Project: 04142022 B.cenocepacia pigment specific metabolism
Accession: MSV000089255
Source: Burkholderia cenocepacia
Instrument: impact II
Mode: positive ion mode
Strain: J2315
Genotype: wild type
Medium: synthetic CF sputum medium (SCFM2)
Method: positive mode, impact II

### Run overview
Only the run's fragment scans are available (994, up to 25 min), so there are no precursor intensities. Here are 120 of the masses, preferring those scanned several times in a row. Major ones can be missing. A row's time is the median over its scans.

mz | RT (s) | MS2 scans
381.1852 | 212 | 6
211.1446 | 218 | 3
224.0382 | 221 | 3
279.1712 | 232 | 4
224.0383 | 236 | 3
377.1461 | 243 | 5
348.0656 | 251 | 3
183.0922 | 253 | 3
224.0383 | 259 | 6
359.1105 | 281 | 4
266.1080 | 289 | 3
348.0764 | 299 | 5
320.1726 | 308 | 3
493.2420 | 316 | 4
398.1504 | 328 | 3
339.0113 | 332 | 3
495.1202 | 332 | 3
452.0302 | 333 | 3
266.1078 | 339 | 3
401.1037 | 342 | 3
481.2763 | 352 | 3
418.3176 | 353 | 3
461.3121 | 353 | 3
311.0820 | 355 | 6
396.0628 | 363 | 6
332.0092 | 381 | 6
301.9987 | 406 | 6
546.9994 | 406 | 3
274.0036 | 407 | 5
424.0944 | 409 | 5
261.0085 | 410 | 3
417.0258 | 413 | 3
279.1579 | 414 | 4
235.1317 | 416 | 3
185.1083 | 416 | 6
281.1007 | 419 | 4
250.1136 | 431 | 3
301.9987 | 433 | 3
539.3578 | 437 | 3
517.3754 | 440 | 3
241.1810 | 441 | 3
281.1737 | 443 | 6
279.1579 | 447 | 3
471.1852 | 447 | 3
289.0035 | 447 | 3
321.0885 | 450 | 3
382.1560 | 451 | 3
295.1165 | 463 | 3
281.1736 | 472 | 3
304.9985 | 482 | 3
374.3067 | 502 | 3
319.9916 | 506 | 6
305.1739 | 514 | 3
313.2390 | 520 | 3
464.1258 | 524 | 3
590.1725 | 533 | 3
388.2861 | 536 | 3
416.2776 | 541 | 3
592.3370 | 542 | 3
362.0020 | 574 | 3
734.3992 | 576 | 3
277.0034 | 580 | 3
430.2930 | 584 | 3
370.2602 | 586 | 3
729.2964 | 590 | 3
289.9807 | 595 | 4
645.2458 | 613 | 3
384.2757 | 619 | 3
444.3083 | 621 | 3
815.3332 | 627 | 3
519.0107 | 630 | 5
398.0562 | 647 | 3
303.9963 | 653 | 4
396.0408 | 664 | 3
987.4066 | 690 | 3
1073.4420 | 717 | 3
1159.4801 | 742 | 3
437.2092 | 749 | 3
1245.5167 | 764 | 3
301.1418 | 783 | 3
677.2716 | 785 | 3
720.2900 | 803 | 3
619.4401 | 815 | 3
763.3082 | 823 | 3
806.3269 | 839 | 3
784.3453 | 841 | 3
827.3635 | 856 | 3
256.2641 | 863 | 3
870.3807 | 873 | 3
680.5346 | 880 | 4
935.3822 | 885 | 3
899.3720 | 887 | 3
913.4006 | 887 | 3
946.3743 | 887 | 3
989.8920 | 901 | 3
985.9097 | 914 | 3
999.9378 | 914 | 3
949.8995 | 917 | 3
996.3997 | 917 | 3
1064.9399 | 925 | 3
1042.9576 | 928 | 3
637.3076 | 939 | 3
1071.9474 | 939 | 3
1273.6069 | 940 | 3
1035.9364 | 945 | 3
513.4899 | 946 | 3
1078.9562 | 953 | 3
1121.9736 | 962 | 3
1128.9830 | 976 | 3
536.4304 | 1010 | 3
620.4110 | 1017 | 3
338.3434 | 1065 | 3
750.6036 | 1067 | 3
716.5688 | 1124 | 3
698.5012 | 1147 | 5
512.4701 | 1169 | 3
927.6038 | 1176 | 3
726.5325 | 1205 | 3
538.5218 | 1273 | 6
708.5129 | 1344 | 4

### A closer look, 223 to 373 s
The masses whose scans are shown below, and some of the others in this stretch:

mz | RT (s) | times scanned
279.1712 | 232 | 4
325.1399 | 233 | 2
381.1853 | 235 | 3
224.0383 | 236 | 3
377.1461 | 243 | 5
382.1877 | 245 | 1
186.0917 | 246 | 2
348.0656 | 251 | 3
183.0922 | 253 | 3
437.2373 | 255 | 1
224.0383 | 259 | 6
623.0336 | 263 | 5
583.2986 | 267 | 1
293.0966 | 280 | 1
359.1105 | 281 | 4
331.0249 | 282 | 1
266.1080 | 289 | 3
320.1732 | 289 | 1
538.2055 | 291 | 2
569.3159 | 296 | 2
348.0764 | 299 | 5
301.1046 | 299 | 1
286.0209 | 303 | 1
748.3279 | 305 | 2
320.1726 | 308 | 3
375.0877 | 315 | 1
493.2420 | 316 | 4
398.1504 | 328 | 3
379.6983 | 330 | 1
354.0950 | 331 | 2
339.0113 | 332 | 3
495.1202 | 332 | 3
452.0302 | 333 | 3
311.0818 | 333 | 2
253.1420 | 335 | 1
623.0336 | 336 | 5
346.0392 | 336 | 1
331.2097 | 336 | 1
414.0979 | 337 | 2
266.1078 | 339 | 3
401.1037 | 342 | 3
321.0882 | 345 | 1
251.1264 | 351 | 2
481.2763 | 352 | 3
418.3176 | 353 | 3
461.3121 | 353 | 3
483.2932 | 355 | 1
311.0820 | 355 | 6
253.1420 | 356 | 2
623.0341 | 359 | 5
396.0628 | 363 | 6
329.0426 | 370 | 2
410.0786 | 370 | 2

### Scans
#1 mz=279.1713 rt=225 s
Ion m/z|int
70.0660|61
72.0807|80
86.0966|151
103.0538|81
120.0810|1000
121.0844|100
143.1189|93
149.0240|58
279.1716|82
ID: Tentatively H-Leu-Phe-OH, CC(C)CC(N)C(=O)NC(Cc1ccccc1)C(=O)O or a related isomer (C15H22N2O3, [M+H]+). Likely class: Carboxylic acids and derivatives.
Assigned peaks:
- 70.0660 C4H8N+
- 72.0807 C4H10N+
- 86.0966 C5H12N+
- 103.0538 C8H7+
- 120.0810 C8H10N+
- 143.1189 C7H15N2O+
- 149.0240 C8H5O3+
- 279.1716 C15H23N2O3+ precursor
Candidates for C15H22N2O3 [M+H]+, with the chance of each:
- 30% H-Leu-Phe-OH, CC(C)CC(N)C(=O)NC(Cc1ccccc1)C(=O)O
- 11% Phenylalanylisoleucine, CCC(C)C(NC(=O)C(N)Cc1ccccc1)C(=O)O
- 8% H-Ile-Phe, CCC(C)C(N)C(=O)NC(Cc1ccccc1)C(=O)O
- 3% H-Phe-Leu-OH, CC(C)CC(NC(=O)C(N)Cc1ccccc1)C(=O)O
- 48% something else

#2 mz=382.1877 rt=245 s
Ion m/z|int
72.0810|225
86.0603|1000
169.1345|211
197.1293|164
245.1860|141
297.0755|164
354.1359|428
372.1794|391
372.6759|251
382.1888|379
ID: Fragments with one fitting formula: 169.1345 C9H17N2O+, 86.0603 C4H8NO+, 72.0810 C4H10N+.

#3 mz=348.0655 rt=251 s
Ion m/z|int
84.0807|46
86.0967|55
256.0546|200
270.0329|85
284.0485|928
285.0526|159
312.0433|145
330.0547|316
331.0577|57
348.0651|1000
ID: Tentative formulas, best first: C15H14N3O5S+ 0.74. Top candidate: [M+H]+ of C15H13N3O5S. Assuming C15H14N3O5S+: assigned ions: 330.0547 C15H12N3O4S+, 312.0433 C15H10N3O3S+, 284.0485 C14H10N3O2S+, 270.0329 C13H8N3O2S+, 256.0546 C13H10N3OS+. Mass differences fit H2O to 330.0547, 2 H2O to 312.0433, CH2O2 + H2O to 284.0485.

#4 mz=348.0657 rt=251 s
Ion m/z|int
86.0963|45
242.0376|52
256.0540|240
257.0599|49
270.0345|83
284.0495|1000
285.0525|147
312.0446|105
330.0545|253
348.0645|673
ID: Best formula C15H13N3O5S as [M+H]+; not identified further.
Assigned peaks:
- 242.0376 C12H8N3OS+
- 256.0540 C13H10N3OS+ (C2H4O4 lost)
- 270.0345 C13H8N3O2S+ (C2H6O3 lost)
- 284.0495 C14H10N3O2S+ (CH2O2 + H2O lost)
- 312.0446 C15H10N3O3S+ (2 H2O lost)
- 330.0545 C15H12N3O4S+ (H2O lost)
- 348.0645 C15H14N3O5S+ precursor

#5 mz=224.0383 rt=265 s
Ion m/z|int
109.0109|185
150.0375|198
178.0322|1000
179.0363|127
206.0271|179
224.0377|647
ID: Ion C10H10NO3S+, likely [M+H]+ of C10H9NO3S; structure open.
Assigned peaks:
- 109.0109 C6H5S+
- 150.0375 C8H8NS+ (C2H2O3 lost)
- 178.0322 C9H8NOS+ (CH2O2 lost)
- 206.0271 C10H8NO2S+ (H2O lost)
- 224.0377 C10H10NO3S+ precursor
Candidates for C10H9NO3S [M+H]+, with the chance of each:
- 10% 2-(2-oxo-1,3-benzothiazol-3-yl)propanoic acid, CC(C(=O)O)n1c(=O)sc2ccccc21
- 4% 2-(3-oxo-1,2-benzothiazol-2-yl)propanoic acid, CC(C(=O)O)n1sc2ccccc2c1=O
- 86% something else

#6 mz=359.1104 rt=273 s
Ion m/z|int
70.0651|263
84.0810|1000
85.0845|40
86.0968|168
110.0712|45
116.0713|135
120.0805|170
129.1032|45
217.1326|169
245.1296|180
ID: Tentative formulas, best first: C15H23N2O4S2+ 0.19. Fragments with one fitting formula: 120.0805 C8H10N+, 116.0713 C5H10NO2+, 86.0968 C5H12N+, 84.0810 C5H10N+, 70.0651 C4H8N+.

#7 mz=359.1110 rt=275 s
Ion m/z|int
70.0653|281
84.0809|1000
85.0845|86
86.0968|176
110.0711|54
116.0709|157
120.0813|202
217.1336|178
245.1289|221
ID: Tentative formulas, best first: C15H15N6O5+ 0.27; C15H23N2O4S2+ 0.11. Fragments with one fitting formula: 120.0813 C8H10N+, 116.0709 C5H10NO2+, 110.0711 C5H8N3+, 86.0968 C5H12N+, 84.0809 C5H10N+, 70.0653 C4H8N+.

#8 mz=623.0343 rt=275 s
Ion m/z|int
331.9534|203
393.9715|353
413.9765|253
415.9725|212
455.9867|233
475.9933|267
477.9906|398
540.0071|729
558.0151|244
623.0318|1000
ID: Not annotated.

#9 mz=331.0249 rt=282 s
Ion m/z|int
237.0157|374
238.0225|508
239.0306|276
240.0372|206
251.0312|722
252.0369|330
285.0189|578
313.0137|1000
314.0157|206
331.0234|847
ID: Ion C12H15N2O3S3+, likely [M+H]+ of C12H14N2O3S3; structure open.
Assigned peaks:
- 237.0157 C10H9N2OS2+ (C2H6O2S lost)
- 238.0225 C10H10N2OS2+•
- 239.0306 C10H11N2OS2+ (C2H4O2S lost)
- 251.0312 C11H11N2OS2+ (CH4O2S lost)
- 285.0189 C11H13N2OS3+ (CH2O2 lost)
- 313.0137 C12H13N2O2S3+ (H2O lost)
- 331.0234 C12H15N2O3S3+ precursor

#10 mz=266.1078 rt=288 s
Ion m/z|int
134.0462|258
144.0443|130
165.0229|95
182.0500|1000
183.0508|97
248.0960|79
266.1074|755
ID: Likely CSc1nc(NCC=C(C)CO)c2[nH]cnc2n1 (C11H15N5OS, [M+H]+).
Assigned peaks:
- 134.0462 C5H4N5+
- 144.0443 C9H6NO+
- 165.0229 C6H5N4S+ (*c1nc(SC)nc2nc[nH]c12)
- 182.0500 C6H8N5S+ (*Nc1nc(SC)nc2nc[nH]c12)
- 248.0960 C11H14N5S+ (H2O lost)
- 266.1074 C11H16N5OS+ precursor
Candidates for C11H15N5OS [M+H]+, with the chance of each:
- 73% CSc1nc(NCC=C(C)CO)c2[nH]cnc2n1
- 27% something else

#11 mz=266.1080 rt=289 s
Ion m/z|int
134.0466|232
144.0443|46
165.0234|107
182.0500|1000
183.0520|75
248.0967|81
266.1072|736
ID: Likely CSc1nc(NCC=C(C)CO)c2[nH]cnc2n1 (C11H15N5OS, [M+H]+). Likely class: Imidazopyrimidines.
Assigned peaks:
- 134.0466 C5H4N5+
- 144.0443 C9H6NO+
- 165.0234 C6H5N4S+ (*c1nc(SC)nc2nc[nH]c12)
- 182.0500 C6H8N5S+ (*Nc1nc(SC)nc2nc[nH]c12)
- 248.0967 C11H14N5S+ (H2O lost)
- 266.1072 C11H16N5OS+ precursor
Candidates for C11H15N5OS [M+H]+, with the chance of each:
- 73% CSc1nc(NCC=C(C)CO)c2[nH]cnc2n1
- 27% something else

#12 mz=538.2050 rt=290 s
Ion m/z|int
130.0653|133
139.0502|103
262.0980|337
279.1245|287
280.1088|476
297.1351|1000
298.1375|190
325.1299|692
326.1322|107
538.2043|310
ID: Fragments with one fitting formula: 139.0502 C6H7N2O2+, 130.0653 C9H8N+.

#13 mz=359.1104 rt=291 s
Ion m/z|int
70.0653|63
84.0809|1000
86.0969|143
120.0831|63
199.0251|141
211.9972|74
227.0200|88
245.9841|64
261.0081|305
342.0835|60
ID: Fragments with one fitting formula: 86.0969 C5H12N+, 84.0809 C5H10N+, 70.0653 C4H8N+.

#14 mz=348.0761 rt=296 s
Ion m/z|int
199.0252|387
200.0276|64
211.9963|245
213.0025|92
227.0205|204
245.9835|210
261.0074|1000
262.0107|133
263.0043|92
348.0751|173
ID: Ion formula probably C14H22NO3S3+.
Assigned peaks:
- 199.0252 C9H11OS2+
- 211.9963 C9H8O2S2+•
- 227.0205 C10H11O2S2+
- 245.9835 C9H10O2S3+•
- 261.0074 C10H13O2S3+ (C4H9NO lost)
- 348.0751 C14H22NO3S3+ precursor

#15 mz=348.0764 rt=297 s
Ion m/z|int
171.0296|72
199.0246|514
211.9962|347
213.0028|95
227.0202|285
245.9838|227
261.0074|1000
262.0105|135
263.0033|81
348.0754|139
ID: Ion formula probably C14H22NO3S3+.
Assigned peaks:
- 171.0296 C8H11S2+
- 199.0246 C9H11OS2+
- 211.9962 C9H8O2S2+•
- 213.0028 C9H9O2S2+
- 227.0202 C10H11O2S2+
- 245.9838 C9H10O2S3+•
- 261.0074 C10H13O2S3+ (C4H9NO lost)
- 263.0033 C13H11S3+
- 348.0754 C14H22NO3S3+ precursor

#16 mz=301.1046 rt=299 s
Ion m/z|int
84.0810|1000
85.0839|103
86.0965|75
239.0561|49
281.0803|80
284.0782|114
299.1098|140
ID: Tentative formulas, best first: C12H17N2O7+ 0.68; C13H21N2O2S2+ 0.16. Assuming C12H17N2O7+: peaks explained: 284.0782 C12H14NO7+, 239.0561 C11H11O6+, 86.0965 C5H12N+, 84.0810 C5H10N+. Mass differences fit NH3 to 284.0782.

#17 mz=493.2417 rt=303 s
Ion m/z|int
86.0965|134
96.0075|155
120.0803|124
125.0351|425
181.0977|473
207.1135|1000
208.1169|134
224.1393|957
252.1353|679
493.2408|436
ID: Ion formula probably C22H33N6O7+.
Assigned peaks:
- 86.0965 C5H12N+
- 96.0075 C4H2NO2+
- 120.0803 C8H10N+
- 125.0351 C5H5N2O2+
- 181.0977 C9H13N2O2+
- 207.1135 C11H15N2O2+
- 224.1393 C11H18N3O2+
- 252.1353 C12H18N3O3+
- 493.2408 C22H33N6O7+ precursor

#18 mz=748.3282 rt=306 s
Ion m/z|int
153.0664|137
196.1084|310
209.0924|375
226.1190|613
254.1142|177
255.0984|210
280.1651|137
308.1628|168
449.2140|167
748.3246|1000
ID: Unassigned.

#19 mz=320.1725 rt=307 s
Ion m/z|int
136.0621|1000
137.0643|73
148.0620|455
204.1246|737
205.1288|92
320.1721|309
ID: Ion C15H22N5O3+, likely [M+H]+ of C15H21N5O3; structure open.
Assigned peaks:
- 136.0621 C5H6N5+
- 148.0620 C6H6N5+
- 204.1246 C10H14N5+
- 320.1721 C15H22N5O3+ precursor

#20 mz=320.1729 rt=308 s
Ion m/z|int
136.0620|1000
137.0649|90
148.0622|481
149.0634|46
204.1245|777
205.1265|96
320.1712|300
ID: Ion C15H22N5O3+, likely [M+H]+ of C15H21N5O3; structure open.
Assigned peaks:
- 136.0620 C5H6N5+
- 148.0622 C6H6N5+
- 204.1245 C10H14N5+
- 320.1712 C15H22N5O3+ precursor

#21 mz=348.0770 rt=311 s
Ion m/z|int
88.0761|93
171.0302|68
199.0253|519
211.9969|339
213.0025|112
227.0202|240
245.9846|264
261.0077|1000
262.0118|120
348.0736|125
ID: Ion formula probably C14H22NO3S3+.
Assigned peaks:
- 88.0761 C4H10NO+
- 171.0302 C8H11S2+
- 199.0253 C9H11OS2+
- 211.9969 C9H8O2S2+•
- 227.0202 C10H11O2S2+
- 245.9846 C9H10O2S3+•
- 261.0077 C10H13O2S3+ (C4H9NO lost)
- 348.0736 C14H22NO3S3+ precursor

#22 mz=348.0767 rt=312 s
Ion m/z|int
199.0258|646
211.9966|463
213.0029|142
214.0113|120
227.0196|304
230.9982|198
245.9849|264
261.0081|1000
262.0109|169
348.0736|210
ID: Ion C14H22NO3S3+, likely [M+H]+ of C14H21NO3S3; structure open.
Assigned peaks:
- 199.0258 C9H11OS2+
- 211.9966 C9H8O2S2+•
- 214.0113 C9H10O2S2+•
- 227.0196 C10H11O2S2+
- 230.9982 C9H11OS3+
- 245.9849 C9H10O2S3+•
- 261.0081 C10H13O2S3+ (C4H9NO lost)
- 348.0736 C14H22NO3S3+ precursor
Candidates for C14H21NO3S3 [M+H]+, with the chance of each:
- 16% CSc1c(O)c(SC)c(SC)c(O)c1CN1CCOCC1 (in silico)
- 84% something else

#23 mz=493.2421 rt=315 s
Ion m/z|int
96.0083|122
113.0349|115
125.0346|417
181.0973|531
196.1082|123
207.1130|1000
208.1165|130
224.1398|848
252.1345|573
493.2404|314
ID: Ion formula probably C22H33N6O7+.
Assigned peaks:
- 96.0083 C4H2NO2+
- 113.0349 C4H5N2O2+
- 125.0346 C5H5N2O2+
- 181.0973 C9H13N2O2+
- 196.1082 C9H14N3O2+
- 207.1130 C11H15N2O2+
- 224.1398 C11H18N3O2+
- 252.1345 C12H18N3O3+
- 493.2404 C22H33N6O7+ precursor

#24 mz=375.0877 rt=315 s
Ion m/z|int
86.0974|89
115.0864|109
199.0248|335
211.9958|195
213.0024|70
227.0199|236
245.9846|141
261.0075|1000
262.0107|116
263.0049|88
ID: Fragments with one fitting formula: 115.0864 C5H11N2O+, 86.0974 C5H12N+.

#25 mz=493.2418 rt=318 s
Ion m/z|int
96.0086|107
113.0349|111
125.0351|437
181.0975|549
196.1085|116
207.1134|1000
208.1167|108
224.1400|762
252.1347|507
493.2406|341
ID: Ion formula probably C22H33N6O7+.
Assigned peaks:
- 96.0086 C4H2NO2+
- 113.0349 C4H5N2O2+
- 125.0351 C5H5N2O2+
- 181.0975 C9H13N2O2+
- 196.1085 C9H14N3O2+
- 207.1134 C11H15N2O2+
- 224.1400 C11H18N3O2+
- 252.1347 C12H18N3O3+
- 493.2406 C22H33N6O7+ precursor

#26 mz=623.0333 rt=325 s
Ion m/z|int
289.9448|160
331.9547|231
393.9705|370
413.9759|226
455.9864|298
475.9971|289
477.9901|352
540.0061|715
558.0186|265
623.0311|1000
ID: Unknown.

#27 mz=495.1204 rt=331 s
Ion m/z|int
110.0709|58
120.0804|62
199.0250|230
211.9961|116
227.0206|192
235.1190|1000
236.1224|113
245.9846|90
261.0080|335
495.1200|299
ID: Fragments with one fitting formula: 120.0804 C8H10N+, 110.0709 C5H8N3+.

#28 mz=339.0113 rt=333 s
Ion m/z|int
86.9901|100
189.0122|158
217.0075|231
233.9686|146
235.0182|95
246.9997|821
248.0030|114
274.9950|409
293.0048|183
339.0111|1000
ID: Ion formula probably C13H11N2O5S2+.
Assigned peaks:
- 86.9901 C3H3OS+
- 189.0122 C9H5N2OS+
- 235.0182 C10H7N2O3S+
- 246.9997 C11H7N2OS2+ (C2H4O4 lost)
- 274.9950 C12H7N2O2S2+ (CH2O2 + H2O lost)
- 293.0048 C12H9N2O3S2+ (CH2O2 lost)
- 339.0111 C13H11N2O5S2+ precursor

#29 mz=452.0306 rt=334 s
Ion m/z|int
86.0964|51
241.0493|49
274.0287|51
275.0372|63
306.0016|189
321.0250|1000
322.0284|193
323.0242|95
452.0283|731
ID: Tentative formulas, best first: C15H18NO11S2+ 0.26. Fragments with one fitting formula: 86.0964 C5H12N+.

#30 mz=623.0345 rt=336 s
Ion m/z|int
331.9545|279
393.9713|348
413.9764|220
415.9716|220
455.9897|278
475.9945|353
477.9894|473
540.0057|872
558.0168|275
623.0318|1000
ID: Unknown.

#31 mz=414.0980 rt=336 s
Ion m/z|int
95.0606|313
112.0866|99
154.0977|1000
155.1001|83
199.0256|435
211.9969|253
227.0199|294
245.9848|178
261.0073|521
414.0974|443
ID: Tentative formulas, best first: C16H20N3O8S+ 0.59. Top candidate: [M+H]+ of C16H19N3O8S. Assuming C16H20N3O8S+: assigned ions: 261.0073 C9H9O7S+, 227.0199 C9H7O7+, 154.0977 C7H12N3O+, 112.0866 C5H10N3+, 95.0606 C5H7N2+.

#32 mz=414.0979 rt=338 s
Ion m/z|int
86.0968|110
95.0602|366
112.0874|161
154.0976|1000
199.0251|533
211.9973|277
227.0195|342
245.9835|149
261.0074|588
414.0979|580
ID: Tentative formulas, best first: C16H20N3O8S+ 0.58. Top candidate: [M+H]+ of C16H19N3O8S. Assuming C16H20N3O8S+: assigned product ions: 261.0074 C9H9O7S+, 227.0195 C9H7O7+, 199.0251 C8H7O6+, 154.0976 C7H12N3O+, 112.0874 C5H10N3+, 95.0602 C5H7N2+, 86.0968 C5H12N+.

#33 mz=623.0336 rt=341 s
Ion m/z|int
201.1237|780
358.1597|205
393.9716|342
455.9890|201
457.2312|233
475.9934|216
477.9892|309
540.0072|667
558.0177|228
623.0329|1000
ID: No annotation.

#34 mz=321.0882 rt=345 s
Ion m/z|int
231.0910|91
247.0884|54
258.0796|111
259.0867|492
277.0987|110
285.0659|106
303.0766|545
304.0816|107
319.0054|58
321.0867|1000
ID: Ion C18H13N2O4+, likely [M+H]+ of C18H12N2O4; structure open.
Assigned peaks:
- 231.0910 C16H11N2+ (C2H2O4 lost)
- 247.0884 C16H11N2O+ (C2H2O3 lost)
- 258.0796 C17H10N2O+•
- 259.0867 C17H11N2O+ (CH2O3 lost)
- 277.0987 C17H13N2O2+ (CO2 lost)
- 303.0766 C18H11N2O3+ (H2O lost)
- 321.0867 C18H13N2O4+ precursor

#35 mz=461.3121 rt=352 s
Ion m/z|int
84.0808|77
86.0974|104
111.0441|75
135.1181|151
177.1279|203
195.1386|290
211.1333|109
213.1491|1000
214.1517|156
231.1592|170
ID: Fragments with one fitting formula: 135.1181 C10H15+, 86.0974 C5H12N+, 84.0808 C5H10N+.

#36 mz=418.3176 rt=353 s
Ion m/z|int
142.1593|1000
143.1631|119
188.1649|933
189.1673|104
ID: Tentative formulas, best first: C22H44NO6+ 0.66. Assuming C22H44NO6+: assigned ions: 188.1649 C10H22NO2+, 142.1593 C9H20N+.

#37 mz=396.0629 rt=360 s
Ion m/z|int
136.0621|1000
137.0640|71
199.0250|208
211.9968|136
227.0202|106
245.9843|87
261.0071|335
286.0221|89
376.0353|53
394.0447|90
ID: Unassigned.

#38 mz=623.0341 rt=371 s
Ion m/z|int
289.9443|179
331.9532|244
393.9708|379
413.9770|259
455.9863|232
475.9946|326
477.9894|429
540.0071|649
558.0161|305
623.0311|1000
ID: Unknown.

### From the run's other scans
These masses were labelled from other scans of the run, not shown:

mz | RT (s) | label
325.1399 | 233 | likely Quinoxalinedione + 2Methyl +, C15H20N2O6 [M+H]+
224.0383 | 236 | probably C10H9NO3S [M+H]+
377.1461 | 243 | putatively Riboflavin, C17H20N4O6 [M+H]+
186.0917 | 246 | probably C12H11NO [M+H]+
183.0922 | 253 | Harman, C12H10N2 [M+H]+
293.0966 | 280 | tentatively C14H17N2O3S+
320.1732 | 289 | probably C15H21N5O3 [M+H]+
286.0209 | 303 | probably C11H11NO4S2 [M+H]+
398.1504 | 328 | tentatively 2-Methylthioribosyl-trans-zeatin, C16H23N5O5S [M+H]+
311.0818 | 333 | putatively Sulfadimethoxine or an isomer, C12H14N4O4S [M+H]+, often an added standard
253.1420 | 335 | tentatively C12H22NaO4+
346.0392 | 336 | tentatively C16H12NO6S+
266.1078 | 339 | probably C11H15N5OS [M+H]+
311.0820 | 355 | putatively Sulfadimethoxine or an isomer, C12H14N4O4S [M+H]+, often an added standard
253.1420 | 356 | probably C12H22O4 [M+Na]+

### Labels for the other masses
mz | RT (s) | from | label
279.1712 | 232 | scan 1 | tentatively H-Leu-Phe-OH or an isomer, C15H22N2O3 [M+H]+
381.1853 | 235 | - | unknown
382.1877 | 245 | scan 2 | unknown
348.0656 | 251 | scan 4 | probably C15H13N3O5S [M+H]+
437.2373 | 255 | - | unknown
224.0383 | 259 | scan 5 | probably C10H9NO3S [M+H]+
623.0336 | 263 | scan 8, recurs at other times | unknown (perhaps background, or a peak's tail)
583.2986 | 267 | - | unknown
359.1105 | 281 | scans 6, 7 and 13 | unknown
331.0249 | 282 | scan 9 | probably C12H14N2O3S3 [M+H]+
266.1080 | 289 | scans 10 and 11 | likely CSc1nc(NCC=C(C)CO)c2[nH]cnc2n1, C11H15N5OS [M+H]+
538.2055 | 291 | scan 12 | unknown
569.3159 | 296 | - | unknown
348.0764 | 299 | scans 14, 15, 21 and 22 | probably C14H21NO3S3 [M+H]+
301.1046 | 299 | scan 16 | unknown
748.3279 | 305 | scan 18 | unknown
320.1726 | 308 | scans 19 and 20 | probably C15H21N5O3 [M+H]+
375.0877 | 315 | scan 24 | unknown
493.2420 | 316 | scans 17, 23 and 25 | tentatively C22H33N6O7+
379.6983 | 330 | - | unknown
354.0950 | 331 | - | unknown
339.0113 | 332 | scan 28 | tentatively C13H11N2O5S2+
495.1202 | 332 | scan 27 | unknown
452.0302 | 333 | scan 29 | unknown
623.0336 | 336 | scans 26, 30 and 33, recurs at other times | unknown (perhaps background, or a peak's tail)
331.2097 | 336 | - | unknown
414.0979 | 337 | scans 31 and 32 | unknown
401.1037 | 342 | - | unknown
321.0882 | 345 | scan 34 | probably C18H12N2O4 [M+H]+
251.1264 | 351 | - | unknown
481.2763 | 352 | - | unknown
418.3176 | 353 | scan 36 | unknown
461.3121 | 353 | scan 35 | unknown
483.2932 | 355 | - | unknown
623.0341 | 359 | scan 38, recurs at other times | unknown (perhaps background, or a peak's tail)
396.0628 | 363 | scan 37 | unknown
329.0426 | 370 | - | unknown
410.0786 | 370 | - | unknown